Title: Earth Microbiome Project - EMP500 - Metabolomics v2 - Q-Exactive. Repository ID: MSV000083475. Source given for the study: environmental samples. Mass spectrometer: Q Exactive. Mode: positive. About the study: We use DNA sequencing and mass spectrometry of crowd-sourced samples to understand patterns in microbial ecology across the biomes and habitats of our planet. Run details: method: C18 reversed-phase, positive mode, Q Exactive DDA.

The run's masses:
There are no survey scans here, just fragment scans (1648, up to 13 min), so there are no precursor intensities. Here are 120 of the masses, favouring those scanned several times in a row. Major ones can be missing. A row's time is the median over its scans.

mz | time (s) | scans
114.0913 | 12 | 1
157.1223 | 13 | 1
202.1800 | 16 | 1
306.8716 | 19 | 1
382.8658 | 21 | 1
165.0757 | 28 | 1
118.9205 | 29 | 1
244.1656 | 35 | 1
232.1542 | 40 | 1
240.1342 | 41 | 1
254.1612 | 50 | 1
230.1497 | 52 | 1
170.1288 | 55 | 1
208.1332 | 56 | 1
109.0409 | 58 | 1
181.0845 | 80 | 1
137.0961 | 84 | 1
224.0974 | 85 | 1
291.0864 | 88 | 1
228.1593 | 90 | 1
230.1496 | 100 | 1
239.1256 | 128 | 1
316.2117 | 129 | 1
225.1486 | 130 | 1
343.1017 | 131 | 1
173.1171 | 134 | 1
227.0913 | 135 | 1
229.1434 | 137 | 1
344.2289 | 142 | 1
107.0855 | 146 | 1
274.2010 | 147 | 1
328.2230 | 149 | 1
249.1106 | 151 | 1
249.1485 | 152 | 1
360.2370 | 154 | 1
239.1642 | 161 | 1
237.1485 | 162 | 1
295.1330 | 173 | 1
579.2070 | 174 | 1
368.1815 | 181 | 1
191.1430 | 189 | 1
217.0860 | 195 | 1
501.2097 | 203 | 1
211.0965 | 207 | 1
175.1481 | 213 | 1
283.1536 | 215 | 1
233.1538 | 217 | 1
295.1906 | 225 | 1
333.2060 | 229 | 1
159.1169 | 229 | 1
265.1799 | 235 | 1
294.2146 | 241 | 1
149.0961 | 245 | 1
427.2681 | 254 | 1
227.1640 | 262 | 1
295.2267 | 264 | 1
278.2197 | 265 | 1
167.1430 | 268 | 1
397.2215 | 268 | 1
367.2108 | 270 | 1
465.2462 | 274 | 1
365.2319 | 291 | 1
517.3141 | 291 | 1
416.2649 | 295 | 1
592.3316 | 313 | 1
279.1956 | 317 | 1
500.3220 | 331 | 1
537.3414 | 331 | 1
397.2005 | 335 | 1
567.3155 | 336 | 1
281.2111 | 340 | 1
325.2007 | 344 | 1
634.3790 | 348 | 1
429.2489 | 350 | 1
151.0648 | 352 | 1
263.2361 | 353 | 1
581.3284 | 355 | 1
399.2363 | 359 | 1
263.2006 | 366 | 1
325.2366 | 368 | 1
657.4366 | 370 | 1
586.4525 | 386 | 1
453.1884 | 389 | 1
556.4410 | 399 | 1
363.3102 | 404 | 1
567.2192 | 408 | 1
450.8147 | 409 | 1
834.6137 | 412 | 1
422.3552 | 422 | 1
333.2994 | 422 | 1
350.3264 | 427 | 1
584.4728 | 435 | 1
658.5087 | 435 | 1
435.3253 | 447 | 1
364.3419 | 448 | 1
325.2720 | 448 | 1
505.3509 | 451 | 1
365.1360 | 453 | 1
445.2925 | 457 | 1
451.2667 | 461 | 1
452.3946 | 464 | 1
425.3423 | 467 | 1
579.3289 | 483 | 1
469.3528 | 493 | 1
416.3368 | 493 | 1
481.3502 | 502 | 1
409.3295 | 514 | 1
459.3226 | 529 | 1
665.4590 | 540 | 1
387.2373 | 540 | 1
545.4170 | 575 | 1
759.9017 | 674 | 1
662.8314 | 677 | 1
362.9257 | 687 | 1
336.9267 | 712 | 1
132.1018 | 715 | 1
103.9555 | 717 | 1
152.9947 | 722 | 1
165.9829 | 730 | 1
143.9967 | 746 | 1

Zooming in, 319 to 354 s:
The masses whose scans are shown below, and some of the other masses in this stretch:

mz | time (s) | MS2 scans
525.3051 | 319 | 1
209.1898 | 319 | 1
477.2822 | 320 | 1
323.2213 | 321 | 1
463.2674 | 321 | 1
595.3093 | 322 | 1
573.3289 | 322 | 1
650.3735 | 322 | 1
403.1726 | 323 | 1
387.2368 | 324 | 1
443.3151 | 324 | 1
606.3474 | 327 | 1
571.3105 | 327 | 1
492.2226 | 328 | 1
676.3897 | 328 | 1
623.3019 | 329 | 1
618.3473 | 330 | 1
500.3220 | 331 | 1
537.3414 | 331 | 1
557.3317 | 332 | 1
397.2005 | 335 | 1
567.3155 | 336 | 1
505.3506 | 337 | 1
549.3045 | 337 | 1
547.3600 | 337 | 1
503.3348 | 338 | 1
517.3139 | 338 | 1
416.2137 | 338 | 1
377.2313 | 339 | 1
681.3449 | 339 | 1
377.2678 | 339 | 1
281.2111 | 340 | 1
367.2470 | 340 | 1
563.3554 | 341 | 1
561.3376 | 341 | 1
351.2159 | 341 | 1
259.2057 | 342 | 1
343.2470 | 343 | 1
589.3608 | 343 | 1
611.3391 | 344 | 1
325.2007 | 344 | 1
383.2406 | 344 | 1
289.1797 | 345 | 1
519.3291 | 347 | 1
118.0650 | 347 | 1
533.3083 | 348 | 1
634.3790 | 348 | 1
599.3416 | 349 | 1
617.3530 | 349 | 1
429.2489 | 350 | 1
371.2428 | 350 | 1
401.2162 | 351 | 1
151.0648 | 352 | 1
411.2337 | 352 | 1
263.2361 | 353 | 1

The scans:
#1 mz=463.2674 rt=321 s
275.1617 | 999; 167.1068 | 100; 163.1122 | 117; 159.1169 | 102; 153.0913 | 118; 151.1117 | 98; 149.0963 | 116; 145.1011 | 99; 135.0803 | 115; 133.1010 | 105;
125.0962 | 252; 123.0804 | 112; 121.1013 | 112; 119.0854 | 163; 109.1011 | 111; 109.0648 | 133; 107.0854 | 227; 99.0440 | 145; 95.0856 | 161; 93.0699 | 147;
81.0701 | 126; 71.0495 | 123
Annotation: By mass alone: 167.1068 C10H15O2+, 159.1169 C12H15+, 153.0913 C9H13O2+, 151.1117 C10H15O+, 149.0963 C10H13O+, 145.1011 C11H13+, 135.0803 C9H11O+, 133.1010 C10H13+, 125.0962 C8H13O+, 123.0804 C8H11O+, 119.0854 C9H11+, 109.1011 C8H13+, 109.0648 C7H9O+, 107.0854 C8H11+, 99.0440 C5H7O2+, 95.0856 C7H11+, 93.0699 C7H9+, 81.0701 C6H9+, 71.0495 C4H7O+. Tentative formulas, best first: C24H40NaO7+, score 0.09.

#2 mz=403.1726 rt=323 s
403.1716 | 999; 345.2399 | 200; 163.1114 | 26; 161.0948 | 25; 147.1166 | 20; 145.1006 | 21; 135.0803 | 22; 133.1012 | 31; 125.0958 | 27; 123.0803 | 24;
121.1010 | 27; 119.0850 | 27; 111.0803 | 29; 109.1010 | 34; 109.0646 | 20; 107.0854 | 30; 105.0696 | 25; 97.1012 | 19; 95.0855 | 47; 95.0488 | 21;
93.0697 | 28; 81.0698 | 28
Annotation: Likely formula C20H28O7 ([M+Na]+, ion C20H28NaO7+).
Peak formulas, by exact mass: m/z 81.0698 C6H9+ | m/z 93.0697 C7H9+ | m/z 95.0488 C6H7O+ | m/z 95.0855 C7H11+ | m/z 97.1012 C7H13+ | m/z 105.0696 C8H9+ | m/z 107.0854 C8H11+ | m/z 109.0646 C7H9O+ | m/z 109.1010 C8H13+ | m/z 111.0803 C7H11O+ | m/z 119.0850 C9H11+ | m/z 123.0803 C8H11O+ | m/z 125.0958 C8H13O+ | m/z 133.1012 C10H13+ | m/z 135.0803 C9H11O+ | m/z 145.1006 C11H13+ | m/z 147.1166 C11H15+ | m/z 163.1114 C11H15O+ | m/z 403.1716 precursor

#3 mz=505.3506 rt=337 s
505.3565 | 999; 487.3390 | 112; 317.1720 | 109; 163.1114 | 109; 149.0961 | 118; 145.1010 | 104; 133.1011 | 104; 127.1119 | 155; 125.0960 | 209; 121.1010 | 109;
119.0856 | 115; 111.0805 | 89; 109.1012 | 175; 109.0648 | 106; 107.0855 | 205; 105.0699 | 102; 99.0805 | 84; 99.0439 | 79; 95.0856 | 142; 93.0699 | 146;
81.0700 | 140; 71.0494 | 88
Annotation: Precursor loses H2O to 487.3390. Tentative formulas, best first: C30H49O6+, score 0.82. If C30H49O6+: fragment formulas: 163.1114 C11H15O+, 149.0961 C10H13O+, 145.1010 C11H13+, 133.1011 C10H13+, 127.1119 C8H15O+, 125.0960 C8H13O+, 119.0856 C9H11+, 111.0805 C7H11O+, 109.1012 C8H13+, 109.0648 C7H9O+, 107.0855 C8H11+, 105.0699 C8H9+, 99.0805 C6H11O+, 99.0439 C5H7O2+, 95.0856 C7H11+, 93.0699 C7H9+, 81.0700 C6H9+, 71.0494 C4H7O+. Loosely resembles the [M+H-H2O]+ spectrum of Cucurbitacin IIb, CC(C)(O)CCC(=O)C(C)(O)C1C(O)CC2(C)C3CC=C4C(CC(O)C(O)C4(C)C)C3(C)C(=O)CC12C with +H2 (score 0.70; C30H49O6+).

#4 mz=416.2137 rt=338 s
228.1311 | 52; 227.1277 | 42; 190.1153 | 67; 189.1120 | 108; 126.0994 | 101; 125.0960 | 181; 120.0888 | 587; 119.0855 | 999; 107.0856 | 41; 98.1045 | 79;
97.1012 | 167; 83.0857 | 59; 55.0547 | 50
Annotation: By mass alone: 125.0960 C8H13O+, 119.0855 C9H11+, 97.1012 C7H13+, 83.0857 C6H11+.

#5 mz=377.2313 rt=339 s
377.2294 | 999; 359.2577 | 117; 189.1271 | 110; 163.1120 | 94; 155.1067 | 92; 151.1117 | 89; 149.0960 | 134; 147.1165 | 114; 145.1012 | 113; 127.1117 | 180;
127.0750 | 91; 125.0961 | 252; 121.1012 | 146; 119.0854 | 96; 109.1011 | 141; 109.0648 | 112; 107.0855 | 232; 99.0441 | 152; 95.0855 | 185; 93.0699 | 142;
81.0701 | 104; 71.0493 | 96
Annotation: By mass alone: 163.1120 C11H15O+, 155.1067 C9H15O2+, 151.1117 C10H15O+, 149.0960 C10H13O+, 147.1165 C11H15+, 145.1012 C11H13+, 127.1117 C8H15O+, 127.0750 C7H11O2+, 125.0961 C8H13O+, 119.0854 C9H11+, 109.1011 C8H13+, 109.0648 C7H9O+, 107.0855 C8H11+, 99.0441 C5H7O2+, 95.0855 C7H11+, 93.0699 C7H9+, 81.0701 C6H9+, 71.0493 C4H7O+. Tentative formulas, best first: C22H33O5+, score 0.41. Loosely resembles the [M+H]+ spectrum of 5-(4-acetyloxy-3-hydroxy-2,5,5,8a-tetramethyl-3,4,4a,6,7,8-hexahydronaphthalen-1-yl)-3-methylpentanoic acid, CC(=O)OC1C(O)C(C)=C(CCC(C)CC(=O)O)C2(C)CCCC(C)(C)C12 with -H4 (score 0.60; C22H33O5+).

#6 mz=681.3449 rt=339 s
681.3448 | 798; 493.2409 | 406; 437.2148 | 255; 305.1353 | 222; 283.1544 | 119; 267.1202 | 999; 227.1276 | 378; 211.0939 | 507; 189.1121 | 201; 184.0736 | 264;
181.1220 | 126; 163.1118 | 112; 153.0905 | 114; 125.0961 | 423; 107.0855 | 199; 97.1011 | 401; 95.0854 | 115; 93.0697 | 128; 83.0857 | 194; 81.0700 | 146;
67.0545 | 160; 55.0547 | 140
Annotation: By mass alone: 163.1118 C11H15O+, 125.0961 C8H13O+, 107.0855 C8H11+, 97.1011 C7H13+, 95.0854 C7H11+, 93.0697 C7H9+, 83.0857 C6H11+, 81.0700 C6H9+, 67.0545 C5H7+, 55.0547 C4H7+. Tentative formulas, best first: C33H54NaO13+, score 0.24.

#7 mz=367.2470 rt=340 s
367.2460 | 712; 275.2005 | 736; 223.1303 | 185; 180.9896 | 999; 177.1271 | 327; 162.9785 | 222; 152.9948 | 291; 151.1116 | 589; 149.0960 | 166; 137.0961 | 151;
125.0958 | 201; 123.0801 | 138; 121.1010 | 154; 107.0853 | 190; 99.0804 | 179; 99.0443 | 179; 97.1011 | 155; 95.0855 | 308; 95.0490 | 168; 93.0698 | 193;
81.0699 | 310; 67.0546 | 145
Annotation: Likely formula C21H34O5 ([M+H]+, ion C21H35O5+).
Peak formulas, by exact mass: m/z 67.0546 C5H7+ | m/z 81.0699 C6H9+ | m/z 93.0698 C7H9+ | m/z 95.0490 C6H7O+ | m/z 95.0855 C7H11+ | m/z 97.1011 C7H13+ | m/z 99.0443 C5H7O2+ | m/z 99.0804 C6H11O+ | m/z 107.0853 C8H11+ | m/z 123.0801 C8H11O+ | m/z 125.0958 C8H13O+ | m/z 137.0961 C9H13O+ | m/z 149.0960 C10H13O+ | m/z 151.1116 C10H15O+ | m/z 177.1271 C12H17O+ | m/z 275.2005 C18H27O2+ | m/z 367.2460 precursor

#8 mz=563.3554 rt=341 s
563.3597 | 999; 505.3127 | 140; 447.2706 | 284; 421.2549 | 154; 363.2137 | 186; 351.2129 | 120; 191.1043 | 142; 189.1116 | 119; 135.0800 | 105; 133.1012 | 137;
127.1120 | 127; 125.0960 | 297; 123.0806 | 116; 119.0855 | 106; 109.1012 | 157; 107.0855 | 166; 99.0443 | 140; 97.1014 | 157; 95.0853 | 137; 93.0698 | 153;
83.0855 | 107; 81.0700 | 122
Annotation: By mass alone: 135.0800 C9H11O+, 133.1012 C10H13+, 127.1120 C8H15O+, 125.0960 C8H13O+, 123.0806 C8H11O+, 119.0855 C9H11+, 109.1012 C8H13+, 107.0855 C8H11+, 99.0443 C5H7O2+, 97.1014 C7H13+, 95.0853 C7H11+, 93.0698 C7H9+, 83.0855 C6H11+, 81.0700 C6H9+. Tentative formulas, best first: C30H52NaO8+, score 0.11.

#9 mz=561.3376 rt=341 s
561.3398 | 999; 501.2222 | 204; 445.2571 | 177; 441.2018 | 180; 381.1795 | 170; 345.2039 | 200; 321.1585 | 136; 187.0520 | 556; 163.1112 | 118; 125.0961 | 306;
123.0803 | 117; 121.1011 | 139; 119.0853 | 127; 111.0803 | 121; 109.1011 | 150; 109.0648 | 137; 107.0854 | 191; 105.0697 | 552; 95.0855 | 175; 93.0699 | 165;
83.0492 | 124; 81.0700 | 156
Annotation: Best ion formula, uncertain: C30H50NaO8+. A better scan would help confirm this.
Peak formulas, by exact mass: m/z 81.0700 C6H9+ | m/z 83.0492 C5H7O+ | m/z 93.0699 C7H9+ | m/z 95.0855 C7H11+ | m/z 105.0697 C8H9+ | m/z 107.0854 C8H11+ | m/z 109.0648 C7H9O+ | m/z 109.1011 C8H13+ | m/z 111.0803 C7H11O+ | m/z 119.0853 C9H11+ | m/z 123.0803 C8H11O+ | m/z 125.0961 C8H13O+ | m/z 163.1112 C11H15O+ | m/z 345.2039 C19H30NaO4+ | m/z 445.2571 C24H38NaO6+ | m/z 561.3398 precursor

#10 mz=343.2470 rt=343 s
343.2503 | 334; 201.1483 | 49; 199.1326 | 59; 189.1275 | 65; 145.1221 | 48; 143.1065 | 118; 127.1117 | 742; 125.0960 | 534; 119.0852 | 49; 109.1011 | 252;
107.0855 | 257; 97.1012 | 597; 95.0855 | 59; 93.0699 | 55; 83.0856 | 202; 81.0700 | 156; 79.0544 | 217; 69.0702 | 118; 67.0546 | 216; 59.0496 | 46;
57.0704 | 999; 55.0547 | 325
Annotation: Best ion formula, uncertain: C19H35O5+.
Peak formulas, by exact mass: m/z 55.0547 C4H7+ | m/z 57.0704 C4H9+ | m/z 59.0496 C3H7O+ | m/z 67.0546 C5H7+ | m/z 69.0702 C5H9+ | m/z 79.0544 C6H7+ | m/z 81.0700 C6H9+ | m/z 83.0856 C6H11+ | m/z 93.0699 C7H9+ | m/z 95.0855 C7H11+ | m/z 97.1012 C7H13+ | m/z 107.0855 C8H11+ | m/z 109.1011 C8H13+ | m/z 119.0852 C9H11+ | m/z 125.0960 C8H13O+ | m/z 127.1117 C8H15O+ | m/z 143.1065 C8H15O2+ | m/z 145.1221 C8H17O2+ | m/z 199.1326 C11H19O3+ | m/z 201.1483 C11H21O3+ | m/z 343.2503 precursor

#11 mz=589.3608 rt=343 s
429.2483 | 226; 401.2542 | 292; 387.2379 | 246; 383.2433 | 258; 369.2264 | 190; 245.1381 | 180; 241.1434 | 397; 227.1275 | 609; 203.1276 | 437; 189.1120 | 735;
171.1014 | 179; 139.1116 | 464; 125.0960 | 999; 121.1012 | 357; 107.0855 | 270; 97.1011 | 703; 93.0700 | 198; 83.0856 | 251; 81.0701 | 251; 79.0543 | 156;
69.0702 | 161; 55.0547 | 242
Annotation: Best ion formula, uncertain: C30H53O11+.
Peak formulas, by exact mass: m/z 55.0547 C4H7+ | m/z 69.0702 C5H9+ | m/z 79.0543 C6H7+ | m/z 81.0701 C6H9+ | m/z 83.0856 C6H11+ | m/z 93.0700 C7H9+ | m/z 97.1011 C7H13+ | m/z 107.0855 C8H11+ | m/z 125.0960 C8H13O+ | m/z 139.1116 C9H15O+ | m/z 171.1014 C9H15O3+ | m/z 189.1120 C9H17O4+ | m/z 203.1276 C10H19O4+ | m/z 227.1275 C12H19O4+ | m/z 241.1434 C13H21O4+ | m/z 245.1381 C12H21O5+ | m/z 369.2264 C20H33O6+ | m/z 383.2433 C21H35O6+ | m/z 387.2379 C20H35O7+ | m/z 401.2542 C21H37O7+ | m/z 429.2483 C22H37O8+

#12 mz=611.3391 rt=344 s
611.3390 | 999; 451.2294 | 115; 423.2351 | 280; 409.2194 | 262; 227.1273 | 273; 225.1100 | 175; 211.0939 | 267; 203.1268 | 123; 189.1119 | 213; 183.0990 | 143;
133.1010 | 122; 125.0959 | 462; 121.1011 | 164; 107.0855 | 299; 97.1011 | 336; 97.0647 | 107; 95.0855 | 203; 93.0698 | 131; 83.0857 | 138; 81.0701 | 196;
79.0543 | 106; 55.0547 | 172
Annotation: By mass alone: 133.1010 C10H13+, 125.0959 C8H13O+, 107.0855 C8H11+, 97.1011 C7H13+, 97.0647 C6H9O+, 95.0855 C7H11+, 93.0698 C7H9+, 83.0857 C6H11+, 81.0701 C6H9+, 79.0543 C6H7+, 55.0547 C4H7+.

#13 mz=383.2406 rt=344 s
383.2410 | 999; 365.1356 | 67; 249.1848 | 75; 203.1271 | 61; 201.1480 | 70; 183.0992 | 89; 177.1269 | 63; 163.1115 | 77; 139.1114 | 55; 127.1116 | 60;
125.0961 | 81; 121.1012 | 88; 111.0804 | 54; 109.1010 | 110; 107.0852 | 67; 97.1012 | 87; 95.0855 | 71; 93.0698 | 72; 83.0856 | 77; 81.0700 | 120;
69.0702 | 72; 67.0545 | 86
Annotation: Best ion formula, uncertain: C19H36NaO6+.
Peak formulas, by exact mass: m/z 67.0545 C5H7+ | m/z 69.0702 C5H9+ | m/z 81.0700 C6H9+ | m/z 83.0856 C6H11+ | m/z 93.0698 C7H9+ | m/z 95.0855 C7H11+ | m/z 97.1012 C7H13+ | m/z 107.0852 C8H11+ | m/z 109.1010 C8H13+ | m/z 111.0804 C7H11O+ | m/z 125.0961 C8H13O+ | m/z 127.1116 C8H15O+ | m/z 139.1114 C9H15O+ | m/z 163.1115 C11H15O+ | m/z 177.1269 C12H17O+ | m/z 183.0992 C8H16NaO3+ | m/z 201.1480 C11H21O3+ | m/z 203.1271 C10H19O4+ | m/z 249.1848 C16H25O2+ | m/z 383.2410 precursor

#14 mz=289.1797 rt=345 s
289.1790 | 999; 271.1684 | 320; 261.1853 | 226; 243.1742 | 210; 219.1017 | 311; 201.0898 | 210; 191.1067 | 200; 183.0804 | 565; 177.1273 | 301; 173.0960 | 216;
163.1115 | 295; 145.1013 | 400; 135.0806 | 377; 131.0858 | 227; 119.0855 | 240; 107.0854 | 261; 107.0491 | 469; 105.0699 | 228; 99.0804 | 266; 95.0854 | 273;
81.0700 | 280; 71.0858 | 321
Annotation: Ion formula C18H25O3+; adduct and structure open.
Peak formulas, by exact mass: m/z 71.0858 C5H11+ | m/z 81.0700 C6H9+ | m/z 95.0854 C7H11+ | m/z 99.0804 C6H11O+ | m/z 105.0699 C8H9+ | m/z 107.0491 C7H7O+ | m/z 107.0854 C8H11+ | m/z 119.0855 C9H11+ | m/z 131.0858 C10H11+ | m/z 135.0806 C9H11O+ | m/z 145.1013 C11H13+ | m/z 163.1115 C11H15O+ | m/z 173.0960 C12H13O+ | m/z 177.1273 C12H17O+ | m/z 191.1067 C12H15O2+ | m/z 219.1017 C13H15O3+ | m/z 243.1742 C17H23O+ | m/z 261.1853 C17H25O2+ | m/z 271.1684 C18H23O2+ | m/z 289.1790 precursor

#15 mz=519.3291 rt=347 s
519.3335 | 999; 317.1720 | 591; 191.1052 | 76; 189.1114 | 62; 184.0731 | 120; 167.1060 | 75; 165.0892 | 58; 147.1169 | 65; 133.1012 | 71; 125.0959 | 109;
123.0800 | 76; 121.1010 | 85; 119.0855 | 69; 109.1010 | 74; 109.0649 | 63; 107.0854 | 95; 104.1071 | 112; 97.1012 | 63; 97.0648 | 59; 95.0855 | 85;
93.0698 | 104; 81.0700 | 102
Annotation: By mass alone: 147.1169 C11H15+, 133.1012 C10H13+, 125.0959 C8H13O+, 123.0800 C8H11O+, 119.0855 C9H11+, 109.1010 C8H13+, 109.0649 C7H9O+, 107.0854 C8H11+, 104.1071 C5H14NO+, 97.1012 C7H13+, 97.0648 C6H9O+, 95.0855 C7H11+, 93.0698 C7H9+, 81.0700 C6H9+.

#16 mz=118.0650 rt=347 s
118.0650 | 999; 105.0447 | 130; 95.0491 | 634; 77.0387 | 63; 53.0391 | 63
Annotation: Best ion formula, uncertain: C8H8N+.

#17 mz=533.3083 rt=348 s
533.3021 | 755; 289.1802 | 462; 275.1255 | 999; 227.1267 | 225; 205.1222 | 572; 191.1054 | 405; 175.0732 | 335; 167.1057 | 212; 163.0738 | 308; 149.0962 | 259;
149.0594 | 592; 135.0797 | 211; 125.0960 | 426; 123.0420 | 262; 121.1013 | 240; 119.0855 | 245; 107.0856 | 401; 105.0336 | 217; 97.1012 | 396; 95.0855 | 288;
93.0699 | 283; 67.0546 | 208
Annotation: By mass alone: 149.0962 C10H13O+, 125.0960 C8H13O+, 119.0855 C9H11+, 107.0856 C8H11+, 97.1012 C7H13+, 95.0855 C7H11+, 93.0699 C7H9+, 67.0546 C5H7+.

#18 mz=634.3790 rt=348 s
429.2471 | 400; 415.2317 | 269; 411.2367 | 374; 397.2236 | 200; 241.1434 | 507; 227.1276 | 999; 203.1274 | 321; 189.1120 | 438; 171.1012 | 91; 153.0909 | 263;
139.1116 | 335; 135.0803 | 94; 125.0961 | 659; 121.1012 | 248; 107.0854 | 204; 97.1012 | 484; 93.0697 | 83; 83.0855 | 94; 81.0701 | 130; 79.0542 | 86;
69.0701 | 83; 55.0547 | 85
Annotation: Best ion formula, uncertain: C31H56NO12+.
Peak formulas, by exact mass: m/z 55.0547 C4H7+ | m/z 69.0701 C5H9+ | m/z 79.0542 C6H7+ | m/z 81.0701 C6H9+ | m/z 83.0855 C6H11+ | m/z 93.0697 C7H9+ | m/z 97.1012 C7H13+ | m/z 107.0854 C8H11+ | m/z 125.0961 C8H13O+ | m/z 135.0803 C9H11O+ | m/z 139.1116 C9H15O+ | m/z 153.0909 C9H13O2+ | m/z 171.1012 C9H15O3+ | m/z 189.1120 C9H17O4+ | m/z 203.1274 C10H19O4+ | m/z 227.1276 C12H19O4+ | m/z 241.1434 C13H21O4+ | m/z 411.2367 C22H35O7+ | m/z 415.2317 C21H35O8+ | m/z 429.2471 C22H37O8+

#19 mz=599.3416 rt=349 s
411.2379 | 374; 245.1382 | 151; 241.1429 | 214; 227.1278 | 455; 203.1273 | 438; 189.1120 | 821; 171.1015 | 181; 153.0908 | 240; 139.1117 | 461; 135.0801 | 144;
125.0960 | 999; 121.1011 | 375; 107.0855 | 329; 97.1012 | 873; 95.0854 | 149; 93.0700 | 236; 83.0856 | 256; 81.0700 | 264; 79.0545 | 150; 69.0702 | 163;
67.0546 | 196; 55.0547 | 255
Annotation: Best ion formula, uncertain: C31H51O11+.
Peak formulas, by exact mass: m/z 55.0547 C4H7+ | m/z 67.0546 C5H7+ | m/z 69.0702 C5H9+ | m/z 79.0545 C6H7+ | m/z 81.0700 C6H9+ | m/z 83.0856 C6H11+ | m/z 93.0700 C7H9+ | m/z 95.0854 C7H11+ | m/z 97.1012 C7H13+ | m/z 107.0855 C8H11+ | m/z 125.0960 C8H13O+ | m/z 135.0801 C9H11O+ | m/z 139.1117 C9H15O+ | m/z 153.0908 C9H13O2+ | m/z 171.1015 C9H15O3+ | m/z 189.1120 C9H17O4+ | m/z 203.1273 C10H19O4+ | m/z 227.1278 C12H19O4+ | m/z 241.1429 C13H21O4+ | m/z 245.1382 C12H21O5+ | m/z 411.2379 C22H35O7+

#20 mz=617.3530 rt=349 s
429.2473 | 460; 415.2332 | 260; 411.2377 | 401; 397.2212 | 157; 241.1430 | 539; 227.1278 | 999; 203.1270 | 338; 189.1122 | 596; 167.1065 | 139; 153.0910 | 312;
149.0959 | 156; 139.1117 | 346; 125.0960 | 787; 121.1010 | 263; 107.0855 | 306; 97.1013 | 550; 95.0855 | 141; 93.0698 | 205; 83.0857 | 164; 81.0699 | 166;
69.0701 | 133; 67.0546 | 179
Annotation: Best ion formula, uncertain: C31H53O12+.
Peak formulas, by exact mass: m/z 67.0546 C5H7+ | m/z 69.0701 C5H9+ | m/z 81.0699 C6H9+ | m/z 83.0857 C6H11+ | m/z 93.0698 C7H9+ | m/z 95.0855 C7H11+ | m/z 97.1013 C7H13+ | m/z 107.0855 C8H11+ | m/z 125.0960 C8H13O+ | m/z 139.1117 C9H15O+ | m/z 149.0959 C10H13O+ | m/z 153.0910 C9H13O2+ | m/z 167.1065 C10H15O2+ | m/z 189.1122 C9H17O4+ | m/z 203.1270 C10H19O4+ | m/z 227.1278 C12H19O4+ | m/z 241.1430 C13H21O4+ | m/z 397.2212 C21H33O7+ | m/z 411.2377 C22H35O7+ | m/z 415.2332 C21H35O8+ | m/z 429.2473 C22H37O8+

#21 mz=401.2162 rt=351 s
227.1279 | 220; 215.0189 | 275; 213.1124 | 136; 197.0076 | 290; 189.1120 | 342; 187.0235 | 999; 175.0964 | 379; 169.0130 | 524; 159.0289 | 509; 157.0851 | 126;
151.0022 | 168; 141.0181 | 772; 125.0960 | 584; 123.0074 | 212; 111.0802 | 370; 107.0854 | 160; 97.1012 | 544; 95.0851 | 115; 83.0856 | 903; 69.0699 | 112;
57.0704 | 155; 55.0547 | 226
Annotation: Tentative formulas, best first: C20H33O8+, score 0.57. The first would be C20H32O8 as [M+H]+. If C20H33O8+: fragments: 227.1279 C12H19O4+, 215.0189 C8H7O7+, 213.1124 C11H17O4+, 197.0076 C8H5O6+, 189.1120 C9H17O4+, 187.0235 C7H7O6+, 175.0964 C8H15O4+, 169.0130 C7H5O5+, 159.0289 C6H7O5+, 157.0851 C8H13O3+, 141.0181 C6H5O4+, 125.0960 C8H13O+, 111.0802 C7H11O+, 107.0854 C8H11+, 97.1012 C7H13+, 95.0851 C7H11+, 83.0856 C6H11+, 69.0699 C5H9+, 57.0704 C4H9+, 55.0547 C4H7+.

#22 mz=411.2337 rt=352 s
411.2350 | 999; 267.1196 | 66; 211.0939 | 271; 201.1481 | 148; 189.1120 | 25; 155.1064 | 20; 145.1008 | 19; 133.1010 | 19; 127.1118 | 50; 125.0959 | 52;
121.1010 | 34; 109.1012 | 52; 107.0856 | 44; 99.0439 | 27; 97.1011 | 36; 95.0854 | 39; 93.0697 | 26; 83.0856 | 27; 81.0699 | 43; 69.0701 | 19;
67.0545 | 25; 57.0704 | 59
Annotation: Best ion formula, uncertain: C20H36NaO7+.
Peak formulas, by exact mass: m/z 57.0704 C4H9+ | m/z 67.0545 C5H7+ | m/z 69.0701 C5H9+ | m/z 81.0699 C6H9+ | m/z 83.0856 C6H11+ | m/z 93.0697 C7H9+ | m/z 95.0854 C7H11+ | m/z 97.1011 C7H13+ | m/z 99.0439 C5H7O2+ | m/z 107.0856 C8H11+ | m/z 109.1012 C8H13+ | m/z 125.0959 C8H13O+ | m/z 127.1118 C8H15O+ | m/z 133.1010 C10H13+ | m/z 145.1008 C11H13+ | m/z 155.1064 C9H15O2+ | m/z 189.1120 C9H17O4+ | m/z 201.1481 C11H21O3+ | m/z 211.0939 C9H16NaO4+ | m/z 267.1196 C12H20NaO5+ | m/z 411.2350 precursor

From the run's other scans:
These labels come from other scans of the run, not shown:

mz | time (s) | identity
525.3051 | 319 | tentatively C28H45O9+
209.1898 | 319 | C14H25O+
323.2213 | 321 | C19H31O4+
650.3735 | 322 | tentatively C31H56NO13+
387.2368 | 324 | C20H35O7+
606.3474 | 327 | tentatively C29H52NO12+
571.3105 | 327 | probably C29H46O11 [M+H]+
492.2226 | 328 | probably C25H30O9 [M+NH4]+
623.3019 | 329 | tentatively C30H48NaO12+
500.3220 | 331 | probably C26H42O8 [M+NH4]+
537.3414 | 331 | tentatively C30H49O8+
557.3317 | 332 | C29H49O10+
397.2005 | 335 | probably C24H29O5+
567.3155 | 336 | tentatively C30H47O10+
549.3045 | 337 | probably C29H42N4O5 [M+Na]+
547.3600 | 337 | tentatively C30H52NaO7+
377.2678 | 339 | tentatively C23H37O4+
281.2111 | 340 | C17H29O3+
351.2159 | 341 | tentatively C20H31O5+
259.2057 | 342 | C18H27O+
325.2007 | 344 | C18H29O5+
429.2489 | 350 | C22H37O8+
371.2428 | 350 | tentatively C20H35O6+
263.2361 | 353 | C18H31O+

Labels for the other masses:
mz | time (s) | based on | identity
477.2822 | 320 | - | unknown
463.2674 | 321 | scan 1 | unknown
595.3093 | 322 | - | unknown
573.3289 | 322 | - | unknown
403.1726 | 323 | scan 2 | probably C20H28O7 [M+Na]+
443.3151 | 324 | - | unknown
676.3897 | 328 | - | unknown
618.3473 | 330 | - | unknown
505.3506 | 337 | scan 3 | unknown
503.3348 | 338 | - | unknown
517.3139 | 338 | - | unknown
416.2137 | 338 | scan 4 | unknown
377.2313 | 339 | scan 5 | unknown
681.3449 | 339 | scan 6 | unknown
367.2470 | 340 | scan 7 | probably C21H34O5 [M+H]+
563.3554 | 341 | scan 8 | unknown
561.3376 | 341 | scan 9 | tentatively C30H50NaO8+
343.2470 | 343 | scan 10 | tentatively C19H35O5+
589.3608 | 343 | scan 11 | tentatively C30H53O11+
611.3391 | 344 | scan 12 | unknown
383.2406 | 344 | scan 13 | tentatively C19H36NaO6+
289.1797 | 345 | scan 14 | C18H25O3+
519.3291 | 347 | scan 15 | unknown
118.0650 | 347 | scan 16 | tentatively C8H8N+
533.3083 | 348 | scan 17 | unknown
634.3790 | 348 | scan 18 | tentatively C31H56NO12+
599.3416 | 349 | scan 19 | tentatively C31H51O11+
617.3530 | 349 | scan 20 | tentatively C31H53O12+
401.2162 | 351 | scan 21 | unknown
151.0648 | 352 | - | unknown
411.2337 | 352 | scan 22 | tentatively C20H36NaO7+